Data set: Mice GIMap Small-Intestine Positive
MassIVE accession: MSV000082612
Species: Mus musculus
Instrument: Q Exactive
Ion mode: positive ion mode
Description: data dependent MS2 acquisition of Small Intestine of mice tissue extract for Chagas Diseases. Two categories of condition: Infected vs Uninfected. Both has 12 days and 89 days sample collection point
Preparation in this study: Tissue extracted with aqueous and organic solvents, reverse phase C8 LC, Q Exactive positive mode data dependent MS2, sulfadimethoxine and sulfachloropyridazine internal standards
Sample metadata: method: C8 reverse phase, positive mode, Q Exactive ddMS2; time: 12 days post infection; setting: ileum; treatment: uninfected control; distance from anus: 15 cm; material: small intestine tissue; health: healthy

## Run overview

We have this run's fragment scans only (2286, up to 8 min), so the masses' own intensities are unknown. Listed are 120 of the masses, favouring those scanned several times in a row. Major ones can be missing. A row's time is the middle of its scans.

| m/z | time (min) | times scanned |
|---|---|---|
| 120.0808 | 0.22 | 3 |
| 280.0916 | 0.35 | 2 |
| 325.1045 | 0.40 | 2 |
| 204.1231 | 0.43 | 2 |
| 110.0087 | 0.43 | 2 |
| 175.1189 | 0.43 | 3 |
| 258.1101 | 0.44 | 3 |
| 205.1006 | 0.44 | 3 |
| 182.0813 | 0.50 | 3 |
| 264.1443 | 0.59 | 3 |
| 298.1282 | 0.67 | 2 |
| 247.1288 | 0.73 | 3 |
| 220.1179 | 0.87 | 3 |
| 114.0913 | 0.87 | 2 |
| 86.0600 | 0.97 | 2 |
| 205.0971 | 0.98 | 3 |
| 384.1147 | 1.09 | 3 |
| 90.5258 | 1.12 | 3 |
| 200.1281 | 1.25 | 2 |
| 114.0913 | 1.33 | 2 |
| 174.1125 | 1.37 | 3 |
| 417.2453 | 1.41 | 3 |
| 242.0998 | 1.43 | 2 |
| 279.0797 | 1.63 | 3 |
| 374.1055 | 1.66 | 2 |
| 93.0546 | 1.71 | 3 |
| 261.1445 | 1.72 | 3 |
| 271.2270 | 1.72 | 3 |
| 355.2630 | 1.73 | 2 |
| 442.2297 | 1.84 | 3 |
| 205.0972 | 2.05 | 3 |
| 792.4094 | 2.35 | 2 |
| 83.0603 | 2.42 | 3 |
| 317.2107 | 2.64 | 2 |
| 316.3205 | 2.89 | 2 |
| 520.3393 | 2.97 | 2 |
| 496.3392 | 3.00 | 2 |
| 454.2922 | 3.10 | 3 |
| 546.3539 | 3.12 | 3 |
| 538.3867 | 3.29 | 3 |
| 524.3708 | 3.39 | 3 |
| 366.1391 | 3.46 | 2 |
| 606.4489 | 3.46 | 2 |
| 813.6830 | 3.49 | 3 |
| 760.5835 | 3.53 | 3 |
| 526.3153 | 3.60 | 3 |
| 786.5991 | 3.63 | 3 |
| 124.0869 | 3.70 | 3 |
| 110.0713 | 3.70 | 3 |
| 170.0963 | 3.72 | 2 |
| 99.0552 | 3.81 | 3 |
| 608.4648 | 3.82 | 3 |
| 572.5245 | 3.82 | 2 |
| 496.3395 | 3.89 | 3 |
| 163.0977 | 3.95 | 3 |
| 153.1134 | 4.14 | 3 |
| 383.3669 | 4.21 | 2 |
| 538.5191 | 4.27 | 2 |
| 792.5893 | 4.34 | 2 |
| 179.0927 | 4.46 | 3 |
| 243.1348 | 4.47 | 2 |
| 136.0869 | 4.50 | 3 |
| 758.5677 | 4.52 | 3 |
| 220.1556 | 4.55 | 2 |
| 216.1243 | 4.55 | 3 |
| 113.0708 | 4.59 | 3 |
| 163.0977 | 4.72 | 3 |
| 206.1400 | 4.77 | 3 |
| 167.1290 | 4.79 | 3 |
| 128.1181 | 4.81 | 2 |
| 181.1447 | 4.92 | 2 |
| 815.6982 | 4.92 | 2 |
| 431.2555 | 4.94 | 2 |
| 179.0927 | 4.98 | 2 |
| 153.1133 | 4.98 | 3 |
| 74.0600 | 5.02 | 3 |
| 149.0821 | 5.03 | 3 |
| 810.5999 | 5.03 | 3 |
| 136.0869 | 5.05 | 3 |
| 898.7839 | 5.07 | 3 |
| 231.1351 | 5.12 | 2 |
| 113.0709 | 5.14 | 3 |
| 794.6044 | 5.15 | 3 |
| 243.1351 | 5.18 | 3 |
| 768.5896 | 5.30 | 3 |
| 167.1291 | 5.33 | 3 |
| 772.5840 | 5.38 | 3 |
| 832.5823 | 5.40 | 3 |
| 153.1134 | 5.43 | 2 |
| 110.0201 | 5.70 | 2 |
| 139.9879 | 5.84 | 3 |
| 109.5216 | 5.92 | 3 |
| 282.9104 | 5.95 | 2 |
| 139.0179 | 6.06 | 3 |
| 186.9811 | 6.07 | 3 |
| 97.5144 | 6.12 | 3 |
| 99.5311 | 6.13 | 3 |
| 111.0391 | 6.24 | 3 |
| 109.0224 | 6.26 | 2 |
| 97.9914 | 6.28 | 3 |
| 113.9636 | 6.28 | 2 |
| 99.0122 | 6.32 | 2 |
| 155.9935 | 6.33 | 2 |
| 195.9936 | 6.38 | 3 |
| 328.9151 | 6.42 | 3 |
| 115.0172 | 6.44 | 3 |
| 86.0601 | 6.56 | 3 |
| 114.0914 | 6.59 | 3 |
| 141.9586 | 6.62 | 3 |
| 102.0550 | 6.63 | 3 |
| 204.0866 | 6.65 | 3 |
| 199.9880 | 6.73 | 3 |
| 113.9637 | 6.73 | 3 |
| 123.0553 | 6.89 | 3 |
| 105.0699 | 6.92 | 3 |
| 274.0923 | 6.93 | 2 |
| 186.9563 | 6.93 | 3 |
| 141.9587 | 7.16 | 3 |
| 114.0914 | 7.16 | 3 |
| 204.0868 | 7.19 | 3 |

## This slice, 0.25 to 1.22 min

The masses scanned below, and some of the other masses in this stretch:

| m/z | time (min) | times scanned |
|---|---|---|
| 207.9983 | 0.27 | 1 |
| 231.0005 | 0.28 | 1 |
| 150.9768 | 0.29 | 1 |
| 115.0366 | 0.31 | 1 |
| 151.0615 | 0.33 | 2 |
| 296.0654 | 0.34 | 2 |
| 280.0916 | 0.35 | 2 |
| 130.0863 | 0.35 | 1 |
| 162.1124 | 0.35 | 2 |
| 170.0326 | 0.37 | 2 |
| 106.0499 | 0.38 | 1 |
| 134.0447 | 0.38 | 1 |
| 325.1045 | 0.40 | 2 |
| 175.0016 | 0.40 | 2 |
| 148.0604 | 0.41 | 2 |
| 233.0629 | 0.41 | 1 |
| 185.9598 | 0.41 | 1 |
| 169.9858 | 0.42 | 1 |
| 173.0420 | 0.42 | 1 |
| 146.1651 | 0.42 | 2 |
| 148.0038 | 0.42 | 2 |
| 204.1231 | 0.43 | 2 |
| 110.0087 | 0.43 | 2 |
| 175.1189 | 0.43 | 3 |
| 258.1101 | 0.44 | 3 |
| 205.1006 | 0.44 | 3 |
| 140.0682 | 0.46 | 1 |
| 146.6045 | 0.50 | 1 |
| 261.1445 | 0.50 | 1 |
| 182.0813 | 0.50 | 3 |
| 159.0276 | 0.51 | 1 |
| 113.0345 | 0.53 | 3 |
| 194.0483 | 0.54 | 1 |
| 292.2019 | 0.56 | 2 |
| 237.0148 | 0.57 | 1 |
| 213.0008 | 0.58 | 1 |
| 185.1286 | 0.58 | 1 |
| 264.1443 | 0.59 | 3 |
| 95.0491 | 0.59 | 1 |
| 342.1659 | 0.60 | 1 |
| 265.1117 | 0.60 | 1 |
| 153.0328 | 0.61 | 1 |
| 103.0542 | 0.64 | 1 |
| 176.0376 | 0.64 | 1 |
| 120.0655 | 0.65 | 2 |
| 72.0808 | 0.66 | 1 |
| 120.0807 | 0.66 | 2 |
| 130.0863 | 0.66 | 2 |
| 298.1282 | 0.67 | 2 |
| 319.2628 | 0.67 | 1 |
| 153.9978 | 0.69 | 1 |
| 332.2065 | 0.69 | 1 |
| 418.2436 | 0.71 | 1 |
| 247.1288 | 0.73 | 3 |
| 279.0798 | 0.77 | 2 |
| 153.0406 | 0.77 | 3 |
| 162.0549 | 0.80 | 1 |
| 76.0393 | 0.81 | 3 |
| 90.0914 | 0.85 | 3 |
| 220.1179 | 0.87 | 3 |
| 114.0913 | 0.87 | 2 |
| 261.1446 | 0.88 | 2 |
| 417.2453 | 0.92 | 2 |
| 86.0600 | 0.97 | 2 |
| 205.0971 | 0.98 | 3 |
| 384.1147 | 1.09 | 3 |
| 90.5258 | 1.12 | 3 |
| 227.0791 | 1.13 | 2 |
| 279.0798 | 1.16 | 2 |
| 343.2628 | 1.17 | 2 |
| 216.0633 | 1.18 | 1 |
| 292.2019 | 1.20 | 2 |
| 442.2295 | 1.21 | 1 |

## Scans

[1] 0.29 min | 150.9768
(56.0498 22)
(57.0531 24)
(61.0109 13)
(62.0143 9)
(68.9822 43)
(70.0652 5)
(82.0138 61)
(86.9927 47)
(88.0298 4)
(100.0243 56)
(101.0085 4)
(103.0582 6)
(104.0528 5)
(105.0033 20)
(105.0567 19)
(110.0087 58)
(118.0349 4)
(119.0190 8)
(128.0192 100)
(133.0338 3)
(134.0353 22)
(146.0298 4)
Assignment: No confident formula. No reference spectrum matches.

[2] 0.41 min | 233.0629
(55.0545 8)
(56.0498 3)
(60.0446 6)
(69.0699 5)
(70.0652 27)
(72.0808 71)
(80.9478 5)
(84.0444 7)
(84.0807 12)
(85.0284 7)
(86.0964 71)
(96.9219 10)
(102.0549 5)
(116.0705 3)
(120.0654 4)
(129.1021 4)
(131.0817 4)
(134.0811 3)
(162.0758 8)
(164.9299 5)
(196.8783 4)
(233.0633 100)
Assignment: By mass alone: 102.0549 C4H8NO2+, 84.0444 C4H6NO+, 70.0652 C4H8N+, 69.0699 C5H9+, 60.0446 C2H6NO+, 55.0545 C4H7+. Commonly read as 70.0652 (proline immonium), though other structures fit. No confident formula. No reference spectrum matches.

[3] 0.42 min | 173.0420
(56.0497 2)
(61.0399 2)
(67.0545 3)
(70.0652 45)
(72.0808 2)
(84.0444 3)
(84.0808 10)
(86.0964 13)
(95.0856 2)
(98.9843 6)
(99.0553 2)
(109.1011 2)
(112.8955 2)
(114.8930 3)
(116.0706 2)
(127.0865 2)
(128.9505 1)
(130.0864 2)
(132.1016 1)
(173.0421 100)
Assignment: No confident formula. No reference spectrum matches.

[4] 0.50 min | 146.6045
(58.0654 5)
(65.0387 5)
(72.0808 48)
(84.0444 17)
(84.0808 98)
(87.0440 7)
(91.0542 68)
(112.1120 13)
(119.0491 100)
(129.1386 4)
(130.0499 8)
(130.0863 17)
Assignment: No confident formula. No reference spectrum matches.

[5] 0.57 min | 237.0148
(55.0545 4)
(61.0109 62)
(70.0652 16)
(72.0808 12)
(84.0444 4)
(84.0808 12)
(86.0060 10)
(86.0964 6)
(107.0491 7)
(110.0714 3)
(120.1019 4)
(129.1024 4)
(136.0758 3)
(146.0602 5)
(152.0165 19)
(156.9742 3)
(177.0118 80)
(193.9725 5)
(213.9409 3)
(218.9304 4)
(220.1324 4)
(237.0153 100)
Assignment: Tentatively 2-(4,5-dihydro-1,3-thiazol-2-yl)-1,3-benzothiazol-6-ol, Oc1ccc2nc(C3=NCCS3)sc2c1 (C10H8N2OS2, [M+H]+). Likely class: Benzothiazoles.
Peak assignments:
61.0109: C2H5S+
84.0444: C4H6NO+
86.0060: C3H4NS+
107.0491: C7H7O+
146.0602: C9H8NO+ (CHNS2 lost)
152.0165: C7H6NOS+ (C3H3NS lost)
177.0118: C8H5N2OS+ (C2H4S lost)
237.0153: C10H9N2OS2+ (precursor)
Chance of each structure for C10H8N2OS2 [M+H]+:
2-(4,5-dihydro-1,3-thiazol-2-yl)-1,3-benzothiazol-6-ol, Oc1ccc2nc(C3=NCCS3)sc2c1: 0.53
2-(4,5-dihydro-1,3-thiazol-2-yl)-1,2-benzothiazol-3-one, O=c1c2ccccc2sn1C1=NCCS1: 0.07
2-(4,5-dihydro-1,3-thiazol-2-yl)-1,3-benzothiazol-4-ol, Oc1cccc2sc(C3=NCCS3)nc12: 0.03
not listed: 0.37

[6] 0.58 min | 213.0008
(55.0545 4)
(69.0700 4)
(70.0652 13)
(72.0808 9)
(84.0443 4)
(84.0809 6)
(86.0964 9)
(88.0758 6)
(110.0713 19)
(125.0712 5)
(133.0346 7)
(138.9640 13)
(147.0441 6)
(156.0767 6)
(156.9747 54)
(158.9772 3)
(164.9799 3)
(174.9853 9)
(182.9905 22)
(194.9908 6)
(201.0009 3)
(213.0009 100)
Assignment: Losses from the precursor: H2O to 194.9908, CH2O to 182.9905, HPO3 to 133.0346. No confident formula. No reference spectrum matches.

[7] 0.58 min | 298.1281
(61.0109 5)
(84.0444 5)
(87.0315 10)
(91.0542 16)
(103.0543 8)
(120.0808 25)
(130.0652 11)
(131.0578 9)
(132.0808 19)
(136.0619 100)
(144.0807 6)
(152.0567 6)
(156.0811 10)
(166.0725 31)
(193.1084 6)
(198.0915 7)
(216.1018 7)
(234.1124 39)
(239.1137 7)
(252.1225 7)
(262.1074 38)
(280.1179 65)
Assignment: C14H20NO6+; most likely C14H19NO6 as [M+H]+. No structure assigned. Likely class: Carboxylic acids and derivatives.
Peak assignments:
84.0444: C4H6NO+
91.0542: C7H7+
103.0543: C8H7+
120.0808: C8H10N+
130.0652: C9H8N+
132.0808: C9H10N+
144.0807: C10H10N+
156.0811: C11H10N+
198.0915: C13H12NO+
216.1018: C13H14NO2+
234.1124: C13H16NO3+ (CH2O2 + H2O lost)
252.1225: C13H18NO4+ (CH2O2 lost)
262.1074: C14H16NO4+ (2 H2O lost)
280.1179: C14H18NO5+ (H2O lost)
Chance of each structure for C14H19NO6 [M+H]+:
O=C(O)C(Cc1ccccc1)NCC(=O)C(O)C(O)CO: 0.17
O=C(O)C(Cc1ccccc1)NCC1(O)OCC(O)C1O: 0.14
not listed: 0.69

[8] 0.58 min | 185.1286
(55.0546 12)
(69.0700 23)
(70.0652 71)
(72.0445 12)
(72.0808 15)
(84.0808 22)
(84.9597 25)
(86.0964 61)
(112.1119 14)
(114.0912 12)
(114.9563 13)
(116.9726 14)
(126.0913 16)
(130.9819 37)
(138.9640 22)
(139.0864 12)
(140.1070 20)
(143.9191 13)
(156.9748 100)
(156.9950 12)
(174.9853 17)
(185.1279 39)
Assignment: Tentative composition C9H17N2O2+.
Peak assignments:
55.0546: C4H7+
69.0700: C5H9+
70.0652: C4H8N+
72.0445: C3H6NO+
72.0808: C4H10N+
84.0808: C5H10N+
86.0964: C5H12N+ (C4H5NO2 lost)
112.1119: C7H14N+ (C2H3NO2 lost)
114.0912: C6H12NO+ (C3H5NO lost)
126.0913: C7H12NO+ (C2H5NO lost)
139.0864: C7H11N2O+ (C2H6O lost)
140.1070: C8H14NO+ (CH3NO lost)
185.1279: C9H17N2O2+ (precursor)
Chance of each structure for C9H16N2O2 [M+H]+:
3-methyl-6-(2-methylpropyl)piperazine-2,5-dione, CC(C)CC1NC(=O)C(C)NC1=O: 0.10
3-[(2S)-Butan-2-yl]-6-methylpiperazine-2,5-dione, CCC(C)C1NC(=O)C(C)NC1=O: 0.08
not listed: 0.82

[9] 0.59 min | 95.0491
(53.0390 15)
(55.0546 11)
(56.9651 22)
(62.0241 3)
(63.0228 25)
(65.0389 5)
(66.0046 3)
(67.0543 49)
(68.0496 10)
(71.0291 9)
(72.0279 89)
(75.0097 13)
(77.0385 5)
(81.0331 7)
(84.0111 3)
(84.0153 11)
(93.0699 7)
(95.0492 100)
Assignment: Composition C6H7O+; not identified further. A better scan would help confirm this.

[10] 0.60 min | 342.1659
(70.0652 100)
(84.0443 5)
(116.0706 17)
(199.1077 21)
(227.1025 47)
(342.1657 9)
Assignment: [M+H]+ of C15H23N3O6; probably Pro-Glu-Pro, O=C(O)CCC(NC(=O)C1CCCN1)C(=O)N1CCCC1C(=O)O or a near isomer. Likely class: Polypeptides.
Peak assignments:
70.0652: C4H8N+
84.0443: C4H6NO+
116.0706: C5H10NO2+
199.1077: C9H15N2O3+
227.1025: C10H15N2O4+
342.1657: C15H24N3O6+ (precursor)

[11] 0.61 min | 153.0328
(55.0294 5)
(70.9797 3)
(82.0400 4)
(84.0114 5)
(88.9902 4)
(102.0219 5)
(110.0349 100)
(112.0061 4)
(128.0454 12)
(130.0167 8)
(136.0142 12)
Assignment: No confident formula. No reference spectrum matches.

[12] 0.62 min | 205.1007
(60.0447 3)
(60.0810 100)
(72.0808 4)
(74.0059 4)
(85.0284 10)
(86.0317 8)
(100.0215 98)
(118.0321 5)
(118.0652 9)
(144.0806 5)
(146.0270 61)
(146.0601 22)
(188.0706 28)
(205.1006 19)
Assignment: Tentative composition C8H17N2O2S+. Likely class: Carboxylic acids and derivatives.
Peak assignments:
60.0810: C3H10N+
85.0284: C4H5O2+
100.0215: C4H6NS+
118.0321: C4H8NOS+ (C4H9NO lost)
118.0652: C8H8N+
146.0270: C5H8NO2S+ (C3H9N lost)
205.1006: C8H17N2O2S+ (precursor)
Chance of each structure for C8H17N2O2S [M]+:
C[N+](C)(C)CC1NC(C(=O)O)CS1 (in silico): 0.17
not listed: 0.83

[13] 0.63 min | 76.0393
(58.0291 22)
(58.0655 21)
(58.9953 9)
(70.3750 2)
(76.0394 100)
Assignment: C2H6NO2+; most likely C2H5NO2 as [M+H]+. No structure assigned.

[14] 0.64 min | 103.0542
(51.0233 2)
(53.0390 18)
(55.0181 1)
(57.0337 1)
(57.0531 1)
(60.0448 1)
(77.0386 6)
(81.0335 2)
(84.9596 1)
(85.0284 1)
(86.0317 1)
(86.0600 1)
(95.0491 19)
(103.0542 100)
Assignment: Composition C8H7+; not identified further.
Peak assignments:
51.0233: C4H3+ (C4H4 lost)
53.0390: C4H5+ (C4H2 lost)
77.0386: C6H5+ (C2H2 lost)
103.0542: C8H7+ (precursor)

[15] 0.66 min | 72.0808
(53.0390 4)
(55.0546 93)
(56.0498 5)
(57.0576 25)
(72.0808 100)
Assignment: Composition C4H10N+; not identified further.
Peak assignments:
55.0546: C4H7+ (NH3 lost)
56.0498: C3H6N+ (CH4 lost)
72.0808: C4H10N+ (precursor)

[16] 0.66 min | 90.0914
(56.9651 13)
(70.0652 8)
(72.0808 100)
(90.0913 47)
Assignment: Tentatively Dimethylethanolamine, CN(C)CCO or a related isomer (C4H11NO, [M+H]+).
Peak assignments:
72.0808: C4H10N+ (H2O lost)
90.0913: C4H12NO+ (precursor)
Chance of each structure for C4H11NO [M+H]+:
Dimethylethanolamine, CN(C)CCO: 0.49
not listed: 0.51

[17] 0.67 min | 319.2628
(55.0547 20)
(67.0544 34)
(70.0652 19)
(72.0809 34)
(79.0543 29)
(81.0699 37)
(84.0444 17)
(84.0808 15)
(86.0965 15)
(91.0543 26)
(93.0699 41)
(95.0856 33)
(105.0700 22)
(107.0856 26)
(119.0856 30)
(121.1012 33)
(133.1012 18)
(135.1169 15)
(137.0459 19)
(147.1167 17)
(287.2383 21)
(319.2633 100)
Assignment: By mass alone: 147.1167 C11H15+, 135.1169 C10H15+, 133.1012 C10H13+, 121.1012 C9H13+, 119.0856 C9H11+, 107.0856 C8H11+, 105.0700 C8H9+, 95.0856 C7H11+, 93.0699 C7H9+, 91.0543 C7H7+, 86.0965 C5H12N+, 84.0808 C5H10N+, 84.0444 C4H6NO+, 81.0699 C6H9+, 79.0543 C6H7+, 72.0809 C4H10N+, 70.0652 C4H8N+, 67.0544 C5H7+, 55.0547 C4H7+. Commonly read as 91.0543 (benzyl or tropylium), 86.0965 (leucine or isoleucine immonium), 84.0808 (lysine or pipecolate immonium), though other structures fit. No confident formula. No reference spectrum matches.

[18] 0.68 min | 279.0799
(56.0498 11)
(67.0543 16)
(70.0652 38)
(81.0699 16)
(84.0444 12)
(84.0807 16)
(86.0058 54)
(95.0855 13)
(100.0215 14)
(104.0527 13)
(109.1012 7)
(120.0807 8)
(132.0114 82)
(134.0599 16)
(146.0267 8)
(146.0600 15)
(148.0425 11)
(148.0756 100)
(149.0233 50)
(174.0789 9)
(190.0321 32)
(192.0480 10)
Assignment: Likely O=C(O)C1CSC(Cc2c[nH]c3ccc(O)cc23)N1 (C13H14N2O3S, [M+H]+). Likely class: Carboxylic acids and derivatives.
Peak assignments:
56.0498: C3H6N+
67.0543: C5H7+
70.0652: C4H8N+
81.0699: C6H9+
84.0444: C4H6NO+
84.0807: C5H10N+
86.0058: C3H4NS+
95.0855: C7H11+
100.0215: C4H6NS+
104.0527: C4H10NS+
120.0807: C8H10N+
132.0114: C4H6NO2S+ from *C1NC(C(=O)O)CS1
134.0599: C8H8NO+ from *c1c[nH]c2ccc(O)cc12
146.0267: C5H8NO2S+ from *CC1NC(C(=O)O)CS1
146.0600: C9H8NO+ from *Cc1c[nH]c2ccc(O)cc12
148.0425: C5H10NO2S+ from *CC1NC(C(=O)O)CS1
148.0756: C9H10NO+ from *Cc1c[nH]c2ccc(O)cc12
149.0233: C8H5O3+
190.0321: C10H8NOS+ (C3H7NO2 lost)
192.0480: C10H10NOS+ (C3H5NO2 lost)
Chance of each structure for C13H14N2O3S [M+H]+:
O=C(O)C1CSC(Cc2c[nH]c3ccc(O)cc23)N1: 0.71
not listed: 0.29

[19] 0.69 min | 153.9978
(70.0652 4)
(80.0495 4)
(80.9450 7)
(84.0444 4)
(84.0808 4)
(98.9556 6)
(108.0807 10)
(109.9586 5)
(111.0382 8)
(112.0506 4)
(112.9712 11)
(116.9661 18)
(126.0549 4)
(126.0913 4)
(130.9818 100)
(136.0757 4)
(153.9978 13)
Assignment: Likely inorganic or metal-containing ion.

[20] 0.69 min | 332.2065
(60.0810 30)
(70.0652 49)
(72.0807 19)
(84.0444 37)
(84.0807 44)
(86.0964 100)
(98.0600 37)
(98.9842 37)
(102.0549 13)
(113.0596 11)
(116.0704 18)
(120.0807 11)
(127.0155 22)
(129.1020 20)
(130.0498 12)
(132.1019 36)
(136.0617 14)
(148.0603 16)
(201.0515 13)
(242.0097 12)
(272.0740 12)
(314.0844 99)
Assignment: C16H30NO6+; most likely C16H29NO6 as [M+H]+. No structure assigned.
Peak assignments:
60.0810: C3H10N+
70.0652: C4H8N+
72.0807: C4H10N+
84.0444: C4H6NO+
84.0807: C5H10N+
86.0964: C5H12N+
98.0600: C5H8NO+
102.0549: C4H8NO2+
113.0596: C6H9O2+
116.0704: C5H10NO2+
120.0807: C8H10N+
130.0498: C5H8NO3+
132.1019: C6H14NO2+
148.0603: C5H10NO4+
Chance of each structure for C16H29NO6 [M+H]+:
3-hydroxyundecanoyl glutamic acid, CCCCCCCCC(O)CC(=O)NC(CCC(=O)O)C(=O)O (in silico): 0.16
not listed: 0.84

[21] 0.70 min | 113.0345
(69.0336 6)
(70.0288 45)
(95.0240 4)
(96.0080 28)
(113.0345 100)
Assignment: Tentatively Uracil, O=c1cc[nH]c(=O)[nH]1 or a related isomer (C4H4N2O2, [M+H]+). Likely class: Diazines.
Peak assignments:
70.0288: C3H4NO+ (HNCO lost)
95.0240: C4H3N2O+ (H2O lost)
96.0080: C4H2NO2+ (NH3 lost)
113.0345: C4H5N2O2+ (precursor)
Chance of each structure for C4H4N2O2 [M+H]+:
Uracil, O=c1cc[nH]c(=O)[nH]1: 0.39
not listed: 0.61

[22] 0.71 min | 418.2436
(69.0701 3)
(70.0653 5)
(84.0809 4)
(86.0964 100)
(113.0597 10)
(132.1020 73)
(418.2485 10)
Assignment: Tentative composition C20H36NO8+.
Peak assignments:
70.0653: C4H8N+
86.0964: C5H12N+
113.0597: C6H9O2+
132.1020: C6H14NO2+

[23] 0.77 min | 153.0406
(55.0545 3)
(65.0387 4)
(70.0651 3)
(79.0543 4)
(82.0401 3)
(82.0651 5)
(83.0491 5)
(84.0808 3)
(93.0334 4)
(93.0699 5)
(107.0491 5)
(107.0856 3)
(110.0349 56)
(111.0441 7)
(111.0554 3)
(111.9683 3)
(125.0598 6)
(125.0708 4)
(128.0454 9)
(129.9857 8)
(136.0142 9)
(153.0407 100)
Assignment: C5H5N4O2+; most likely C5H4N4O2 as [M+H]+. No structure assigned.
Peak assignments:
82.0401: C3H4N3+ (C2HNO2 lost)
110.0349: C4H4N3O+ (HNCO lost)
153.0407: C5H5N4O2+ (precursor)
Chance of each structure for C5H4N4O2 [M+H]+:
Oxypurinol, O=c1nc2[nH][nH]cc-2c(=O)[nH]1: 0.14
3-hydroxy-7H-purin-6-one, O=c1ncn(O)c2nc[nH]c12: 0.05
not listed: 0.81

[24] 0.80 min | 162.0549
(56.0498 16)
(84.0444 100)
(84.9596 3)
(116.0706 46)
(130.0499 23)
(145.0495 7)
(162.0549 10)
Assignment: Composition C9H8NO2+; not identified further.

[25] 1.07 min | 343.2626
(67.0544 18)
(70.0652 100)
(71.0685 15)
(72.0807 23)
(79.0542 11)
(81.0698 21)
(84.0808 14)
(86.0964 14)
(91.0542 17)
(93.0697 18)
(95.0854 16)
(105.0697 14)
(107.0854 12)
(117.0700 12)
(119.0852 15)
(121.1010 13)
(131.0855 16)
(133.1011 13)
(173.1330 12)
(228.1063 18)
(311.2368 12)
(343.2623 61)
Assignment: Losses from the precursor: CH4O to 311.2368. By mass alone: 173.1330 C13H17+, 133.1011 C10H13+, 131.0855 C10H11+, 121.1010 C9H13+, 119.0852 C9H11+, 117.0700 C9H9+, 107.0854 C8H11+, 105.0697 C8H9+, 95.0854 C7H11+, 93.0697 C7H9+, 91.0542 C7H7+, 86.0964 C5H12N+, 84.0808 C5H10N+, 81.0698 C6H9+, 79.0542 C6H7+, 72.0807 C4H10N+, 70.0652 C4H8N+, 67.0544 C5H7+. Commonly read as 91.0542 (benzyl or tropylium), 70.0652 (proline immonium), though other structures fit. No confident formula. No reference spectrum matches.

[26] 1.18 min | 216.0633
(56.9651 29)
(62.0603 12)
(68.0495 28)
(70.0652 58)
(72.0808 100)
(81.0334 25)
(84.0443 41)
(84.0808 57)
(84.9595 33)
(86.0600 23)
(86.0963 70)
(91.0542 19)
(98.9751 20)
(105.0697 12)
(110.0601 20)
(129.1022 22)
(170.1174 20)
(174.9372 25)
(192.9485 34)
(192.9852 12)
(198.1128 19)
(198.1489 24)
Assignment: By mass alone: 110.0601 C6H8NO+, 105.0697 C8H9+, 91.0542 C7H7+, 86.0600 C4H8NO+, 84.0443 C4H6NO+, 81.0334 C5H5O+, 72.0808 C4H10N+, 70.0652 C4H8N+, 68.0495 C4H6N+, 62.0603 C2H8NO+. Commonly read as 91.0542 (benzyl or tropylium), 84.0443 (glutamate or glutamine fragment), 70.0652 (proline immonium), though other structures fit. Formula candidates: C5H15NO6P+ 0.13. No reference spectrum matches.

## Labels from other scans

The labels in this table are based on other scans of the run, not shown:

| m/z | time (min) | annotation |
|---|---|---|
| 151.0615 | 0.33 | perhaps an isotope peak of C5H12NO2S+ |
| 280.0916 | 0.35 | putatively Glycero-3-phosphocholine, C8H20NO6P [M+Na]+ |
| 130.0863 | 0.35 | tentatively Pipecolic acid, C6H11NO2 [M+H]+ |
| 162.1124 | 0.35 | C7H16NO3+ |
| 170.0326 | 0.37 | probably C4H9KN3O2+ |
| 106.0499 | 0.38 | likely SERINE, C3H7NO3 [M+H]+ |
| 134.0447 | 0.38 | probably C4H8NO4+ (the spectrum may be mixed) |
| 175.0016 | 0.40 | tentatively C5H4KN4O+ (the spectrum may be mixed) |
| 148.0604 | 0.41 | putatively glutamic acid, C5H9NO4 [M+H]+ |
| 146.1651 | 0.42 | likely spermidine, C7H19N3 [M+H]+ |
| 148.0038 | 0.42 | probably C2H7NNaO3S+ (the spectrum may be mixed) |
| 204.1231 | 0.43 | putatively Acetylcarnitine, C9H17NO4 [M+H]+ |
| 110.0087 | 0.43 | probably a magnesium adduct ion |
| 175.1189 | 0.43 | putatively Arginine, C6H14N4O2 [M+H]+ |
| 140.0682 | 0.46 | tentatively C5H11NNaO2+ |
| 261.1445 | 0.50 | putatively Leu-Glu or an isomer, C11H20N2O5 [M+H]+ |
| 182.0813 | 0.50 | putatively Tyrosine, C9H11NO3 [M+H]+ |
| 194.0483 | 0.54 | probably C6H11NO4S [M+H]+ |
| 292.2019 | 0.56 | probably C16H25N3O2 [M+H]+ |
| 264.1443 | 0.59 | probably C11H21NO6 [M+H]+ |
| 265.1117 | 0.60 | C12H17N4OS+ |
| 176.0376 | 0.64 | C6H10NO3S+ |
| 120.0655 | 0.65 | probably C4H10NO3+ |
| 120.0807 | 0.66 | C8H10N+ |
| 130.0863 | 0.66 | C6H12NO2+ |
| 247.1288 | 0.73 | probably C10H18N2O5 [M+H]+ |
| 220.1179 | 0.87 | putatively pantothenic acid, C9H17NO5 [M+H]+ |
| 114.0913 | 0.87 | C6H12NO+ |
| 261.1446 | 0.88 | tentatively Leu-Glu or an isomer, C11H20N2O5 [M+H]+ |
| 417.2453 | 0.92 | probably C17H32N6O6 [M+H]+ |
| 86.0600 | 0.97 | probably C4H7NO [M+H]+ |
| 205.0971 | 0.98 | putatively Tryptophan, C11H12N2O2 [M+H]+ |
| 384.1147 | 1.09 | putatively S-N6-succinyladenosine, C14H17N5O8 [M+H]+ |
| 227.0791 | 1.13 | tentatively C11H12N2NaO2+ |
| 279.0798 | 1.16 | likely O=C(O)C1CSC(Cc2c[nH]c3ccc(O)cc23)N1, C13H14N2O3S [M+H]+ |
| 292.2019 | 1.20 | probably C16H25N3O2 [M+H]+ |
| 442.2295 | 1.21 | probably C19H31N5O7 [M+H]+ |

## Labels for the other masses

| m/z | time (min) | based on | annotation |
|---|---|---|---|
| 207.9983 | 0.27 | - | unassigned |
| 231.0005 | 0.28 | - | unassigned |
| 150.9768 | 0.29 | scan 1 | unassigned |
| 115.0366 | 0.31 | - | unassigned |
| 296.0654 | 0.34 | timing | probably [M+K]+ of the molecule that gives 280.0916 (putatively Glycero-3-phosphocholine) |
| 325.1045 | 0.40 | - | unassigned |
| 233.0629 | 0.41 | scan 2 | unassigned |
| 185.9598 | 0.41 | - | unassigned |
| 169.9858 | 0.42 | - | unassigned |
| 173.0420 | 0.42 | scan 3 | unassigned |
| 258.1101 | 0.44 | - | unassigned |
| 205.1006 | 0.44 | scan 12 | tentatively C8H17N2O2S+ |
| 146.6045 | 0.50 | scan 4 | unassigned |
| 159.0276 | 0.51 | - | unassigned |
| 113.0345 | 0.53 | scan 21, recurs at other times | tentatively Uracil or an isomer, C4H4N2O2 [M+H]+ (perhaps background, or a peak's tail) |
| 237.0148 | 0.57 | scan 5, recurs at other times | tentatively 2-(4,5-dihydro-1,3-thiazol-2-yl)-1,3-benzothiazol-6-ol, C10H8N2OS2 [M+H]+ (perhaps background, or a peak's tail) |
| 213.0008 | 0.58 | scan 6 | unassigned |
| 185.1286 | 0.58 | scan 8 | tentatively C9H17N2O2+ |
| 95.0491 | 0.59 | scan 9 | probably C6H7O+ |
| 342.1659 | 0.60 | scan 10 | likely Pro-Glu-Pro or an isomer, C15H23N3O6 [M+H]+ |
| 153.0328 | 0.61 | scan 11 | unassigned |
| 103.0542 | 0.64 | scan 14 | C8H7+ |
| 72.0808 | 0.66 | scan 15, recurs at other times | C4H10N+ (perhaps background, or a peak's tail) |
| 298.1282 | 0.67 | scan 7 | probably C14H19NO6 [M+H]+ |
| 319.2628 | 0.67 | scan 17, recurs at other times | unassigned (perhaps background, or a peak's tail) |
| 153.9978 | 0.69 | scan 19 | probably an inorganic or metal-containing ion |
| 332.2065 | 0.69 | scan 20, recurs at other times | probably C16H29NO6 [M+H]+ (perhaps background, or a peak's tail) |
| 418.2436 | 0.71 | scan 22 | tentatively C20H36NO8+ |
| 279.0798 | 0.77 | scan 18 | likely O=C(O)C1CSC(Cc2c[nH]c3ccc(O)cc23)N1, C13H14N2O3S [M+H]+ |
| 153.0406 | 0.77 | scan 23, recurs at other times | probably C5H4N4O2 [M+H]+ (perhaps background, or a peak's tail) |
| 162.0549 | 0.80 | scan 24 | probably C9H8NO2+ |
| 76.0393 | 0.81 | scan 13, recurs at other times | probably C2H5NO2 [M+H]+ (perhaps background, or a peak's tail) |
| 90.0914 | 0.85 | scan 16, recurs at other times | tentatively Dimethylethanolamine or an isomer, C4H11NO [M+H]+ (perhaps background, or a peak's tail) |
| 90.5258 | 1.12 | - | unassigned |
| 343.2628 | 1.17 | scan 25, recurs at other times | unassigned (perhaps background, or a peak's tail) |
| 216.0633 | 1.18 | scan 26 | unassigned |

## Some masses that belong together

- At 0.35 min, 2 masses probably come from one molecule, putatively Glycero-3-phosphocholine (C8H20NO6P): 280.0916 [M+Na]+ and 296.0654 [M+K]+.